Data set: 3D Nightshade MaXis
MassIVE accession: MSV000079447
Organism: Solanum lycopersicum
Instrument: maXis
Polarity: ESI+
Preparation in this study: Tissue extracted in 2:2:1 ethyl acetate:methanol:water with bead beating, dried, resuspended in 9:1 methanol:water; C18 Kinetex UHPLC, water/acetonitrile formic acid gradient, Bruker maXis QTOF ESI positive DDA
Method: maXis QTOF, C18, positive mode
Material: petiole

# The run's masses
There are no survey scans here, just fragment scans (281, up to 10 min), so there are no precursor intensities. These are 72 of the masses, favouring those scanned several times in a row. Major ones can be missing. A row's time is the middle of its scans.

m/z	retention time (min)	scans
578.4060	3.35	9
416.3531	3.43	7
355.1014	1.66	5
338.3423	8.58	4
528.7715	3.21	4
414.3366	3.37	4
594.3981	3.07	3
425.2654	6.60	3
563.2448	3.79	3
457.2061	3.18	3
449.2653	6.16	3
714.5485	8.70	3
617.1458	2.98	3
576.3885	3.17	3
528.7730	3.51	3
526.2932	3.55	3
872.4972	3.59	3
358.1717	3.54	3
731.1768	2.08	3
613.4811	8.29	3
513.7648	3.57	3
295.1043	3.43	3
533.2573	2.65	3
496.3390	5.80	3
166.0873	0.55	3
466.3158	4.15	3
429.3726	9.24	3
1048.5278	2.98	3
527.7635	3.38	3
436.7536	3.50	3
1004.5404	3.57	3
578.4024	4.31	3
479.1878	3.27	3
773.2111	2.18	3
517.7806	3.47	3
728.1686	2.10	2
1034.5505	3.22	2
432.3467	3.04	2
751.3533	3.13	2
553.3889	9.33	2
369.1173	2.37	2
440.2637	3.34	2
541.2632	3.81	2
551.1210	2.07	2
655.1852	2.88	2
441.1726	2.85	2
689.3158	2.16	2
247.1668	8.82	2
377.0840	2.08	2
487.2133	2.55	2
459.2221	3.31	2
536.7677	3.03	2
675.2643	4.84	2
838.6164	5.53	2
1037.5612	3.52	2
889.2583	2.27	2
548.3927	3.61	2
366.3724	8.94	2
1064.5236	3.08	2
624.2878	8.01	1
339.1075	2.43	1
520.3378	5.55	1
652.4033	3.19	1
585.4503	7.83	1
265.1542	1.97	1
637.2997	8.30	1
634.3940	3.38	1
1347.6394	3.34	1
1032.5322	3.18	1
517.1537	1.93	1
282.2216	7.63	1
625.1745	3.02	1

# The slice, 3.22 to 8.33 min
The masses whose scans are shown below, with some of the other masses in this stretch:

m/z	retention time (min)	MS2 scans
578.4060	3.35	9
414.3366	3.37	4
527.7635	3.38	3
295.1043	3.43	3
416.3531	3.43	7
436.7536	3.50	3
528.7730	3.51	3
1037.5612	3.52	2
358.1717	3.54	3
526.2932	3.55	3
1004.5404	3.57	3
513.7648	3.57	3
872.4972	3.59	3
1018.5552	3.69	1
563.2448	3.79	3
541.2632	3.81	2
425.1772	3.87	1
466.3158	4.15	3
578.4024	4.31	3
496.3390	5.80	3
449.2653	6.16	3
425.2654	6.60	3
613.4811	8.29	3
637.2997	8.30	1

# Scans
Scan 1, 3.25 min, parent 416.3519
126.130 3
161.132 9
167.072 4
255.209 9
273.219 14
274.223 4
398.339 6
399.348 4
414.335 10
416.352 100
Composition C27H46NO2+; not identified further. A better scan would help confirm this.

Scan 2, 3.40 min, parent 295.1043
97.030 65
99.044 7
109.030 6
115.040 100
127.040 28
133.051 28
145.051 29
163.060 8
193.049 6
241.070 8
Likely formula C11H18O9 ([M+H]+, ion C11H19O9+).
Annotated peaks:
97.030 = C5H5O2+ (loss of C6H14O7)
99.044 = C5H7O2+ (loss of C6H12O7)
109.030 = C6H5O2+
115.040 = C5H7O3+ (loss of C6H12O6)
127.040 = C6H7O3+ (loss of C5H12O6)
133.051 = C5H9O4+ (loss of C6H10O5)
145.051 = C6H9O4+ (loss of C5H10O5)
163.060 = C6H11O5+ (loss of C5H8O4)
193.049 = C10H9O4+
241.070 = C11H13O6+ (loss of 3 H2O)
Possible structures for C11H20O10 [M+H-H2O]+ (probability):
Vicianose, OC1COC(OCC2OC(O)C(O)C(O)C2O)C(O)C1O 0.12
something else 0.88

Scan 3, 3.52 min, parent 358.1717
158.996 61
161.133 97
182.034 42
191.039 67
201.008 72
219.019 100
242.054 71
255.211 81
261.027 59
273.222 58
Fragments with one fitting formula: 161.133 C12H17+. No formula scored well. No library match.

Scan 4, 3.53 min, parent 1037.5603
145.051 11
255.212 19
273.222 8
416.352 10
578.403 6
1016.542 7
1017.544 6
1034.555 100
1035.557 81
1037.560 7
Likely formula C49H81NO21 ([M+NH4]+, ion C49H85N2O21+).

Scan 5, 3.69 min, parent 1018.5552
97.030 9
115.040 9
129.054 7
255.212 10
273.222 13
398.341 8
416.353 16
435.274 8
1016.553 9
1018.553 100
Likely formula C50H83NO20 ([M+H]+, ion C50H84NO20+). Likely class: Steroids and steroid derivatives.
Annotated peaks:
97.030 = C5H5O2+
115.040 = C5H7O3+
129.054 = C6H9O3+
255.212 = C19H27+
273.222 = C19H29O+
416.353 = C27H46NO2+
435.274 = C25H39O6+
1018.553 = precursor
Possible structures for C50H83NO20 [M+H]+ (probability):
CC1CCC2(NC1)OC1CC3C4CCC5CC(OC6OC(CO)C(OC7OC(CO)C(O)C(OC8OCC(O)C(O)C8O)C7OC7CC(O)C(O)C(CO)O7)C(O)C6O)CCC5(C)C4CCC3(C)C1C2C 0.14
CC1CCC2(NC1)OC1CC3C4CCC5CC(OC6OC(CO)C(OC7OC(CO)C(O)C(OC8OCC(O)C(O)C8O)C7OC7OC(C)C(O)C(O)C7O)C(O)C6O)CCC5(C)C4CCC3(C)C1C2C (in silico) 0.07
CC1CCC2(NC1)OC1CC3C4CCC5CC(OC6OC(CO)C(O)C(OC7OC(CO)C(O)C(O)C7O)C6OC6OC(C)C(O)C(OC7OCC(O)C(O)C7O)C6O)CCC5(C)C4CCC3(C)C1C2C (in silico) 0.04
something else 0.75

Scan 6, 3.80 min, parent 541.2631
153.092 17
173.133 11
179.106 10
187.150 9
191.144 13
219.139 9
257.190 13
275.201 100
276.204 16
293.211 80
Composition C27H41O11+; not identified further.
Annotated peaks:
153.092 = C9H13O2+
173.133 = C13H17+
179.106 = C11H15O2+
187.150 = C14H19+
191.144 = C13H19O+
219.139 = C14H19O2+
257.190 = C18H25O+
275.201 = C18H27O2+
293.211 = C18H29O3+

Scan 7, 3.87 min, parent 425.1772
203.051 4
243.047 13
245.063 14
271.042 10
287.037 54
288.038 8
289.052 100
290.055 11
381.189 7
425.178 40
Likely formula C19H30O9 ([M+Na]+, ion C19H30NaO9+).
Annotated peaks:
243.047 = C8H12NaO7+ (loss of C11H18O2)
245.063 = C8H14NaO7+ (loss of C11H16O2)
271.042 = C9H12NaO8+ (loss of C10H18O)
287.037 = C9H12NaO9+ (loss of C10H18)
289.052 = C9H14NaO9+ (loss of C10H16)
381.189 = C18H30NaO7+ (loss of CO2)
425.178 = precursor
Possible structures for C19H30O9 [M+Na]+ (probability):
C=CC(C)(CCC=C(C)C)OC1OC(COC(=O)CC(=O)O)C(O)C(O)C1O 0.49
CC(C)=CCCC(C)=CCOC1OC(COC(=O)CC(=O)O)C(O)C(O)C1O 0.18
something else 0.33

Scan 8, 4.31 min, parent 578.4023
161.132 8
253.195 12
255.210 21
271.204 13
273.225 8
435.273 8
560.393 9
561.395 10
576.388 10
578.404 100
Likely formula C33H55NO7 ([M+H]+, ion C33H56NO7+).
Annotated peaks:
161.132 = C12H17+
253.195 = C19H25+
255.210 = C19H27+
271.204 = C19H27O+
273.225 = C19H29O+
435.273 = C25H39O6+ (loss of C8H17NO)
560.393 = C33H54NO6+ (loss of H2O)
578.404 = precursor
Possible structures for C33H55NO7 [M+H]+ (probability):
CC1CCC2(NC1)OC1CC3C4CCC5CC(OC6OC(CO)C(O)C(O)C6O)CCC5(C)C4CCC3(C)C1C2C 0.44
Capsicastrine, CC1CCC(C(C)C2C(O)CC3C4CC=C5CC(OC6OC(CO)C(O)C(O)C6O)CCC5(C)C4CCC32C)NC1 0.13
something else 0.43

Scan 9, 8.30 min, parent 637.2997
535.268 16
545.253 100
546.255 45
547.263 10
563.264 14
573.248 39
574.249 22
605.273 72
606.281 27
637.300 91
Likely formula C37H40N4O6 ([M+H]+, ion C37H41N4O6+).
Annotated peaks:
547.263 = C35H35N2O4+ (loss of C2H6N2O2)
563.264 = C34H35N4O4+ (loss of C3H6O2)
573.248 = C35H33N4O4+
605.273 = C36H37N4O5+ (loss of CH4O)
637.300 = precursor
Possible structures for C37H40N4O6 [M+H]+ (probability):
C=Cc1c(C)c2cc3[nH]c(cc4nc(c(CC(=O)OC)c5nc(cc1[nH]2)C(C)=C5C(=O)OC)C(CCC(=O)OC)C4C)c(C)c3C=C 0.33
C=Cc1cc2cc3[nH]c(cc4nc(cc5nc(cc1[nH]2)C(C)=C5CCC(=O)OC)C(CCC(=O)OC)=C4C)c(C)c3CCC(=O)OC 0.03
something else 0.64

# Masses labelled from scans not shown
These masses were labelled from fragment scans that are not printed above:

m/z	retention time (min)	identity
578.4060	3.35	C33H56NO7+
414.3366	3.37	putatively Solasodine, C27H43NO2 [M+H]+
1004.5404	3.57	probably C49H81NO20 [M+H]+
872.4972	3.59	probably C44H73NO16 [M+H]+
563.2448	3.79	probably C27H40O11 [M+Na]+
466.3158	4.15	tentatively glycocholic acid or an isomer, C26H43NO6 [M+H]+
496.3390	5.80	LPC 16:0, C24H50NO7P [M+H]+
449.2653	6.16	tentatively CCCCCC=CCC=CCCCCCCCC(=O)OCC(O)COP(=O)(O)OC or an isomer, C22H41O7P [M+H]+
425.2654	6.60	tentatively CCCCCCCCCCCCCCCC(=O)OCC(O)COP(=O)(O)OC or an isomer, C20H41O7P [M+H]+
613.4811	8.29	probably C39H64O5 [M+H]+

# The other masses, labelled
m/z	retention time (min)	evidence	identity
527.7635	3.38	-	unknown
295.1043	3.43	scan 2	probably C11H18O9 [M+H]+
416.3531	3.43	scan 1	probably C27H46NO2+
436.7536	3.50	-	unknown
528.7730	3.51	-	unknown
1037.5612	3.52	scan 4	probably C49H81NO21 [M+NH4]+
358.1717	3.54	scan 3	unknown
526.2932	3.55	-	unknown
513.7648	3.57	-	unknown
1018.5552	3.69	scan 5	probably C50H83NO20 [M+H]+
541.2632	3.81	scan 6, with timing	probably [M+H]+ of the molecule that gives 563.2448 (C27H40O11)
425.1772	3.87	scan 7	probably C19H30O9 [M+Na]+
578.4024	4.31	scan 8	probably C33H55NO7 [M+H]+
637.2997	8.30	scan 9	probably C37H40N4O6 [M+H]+

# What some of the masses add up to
- At 3.79 min, 2 masses probably come from one molecule, C27H40O11: 563.2448 [M+Na]+ and 541.2632 [M+H]+.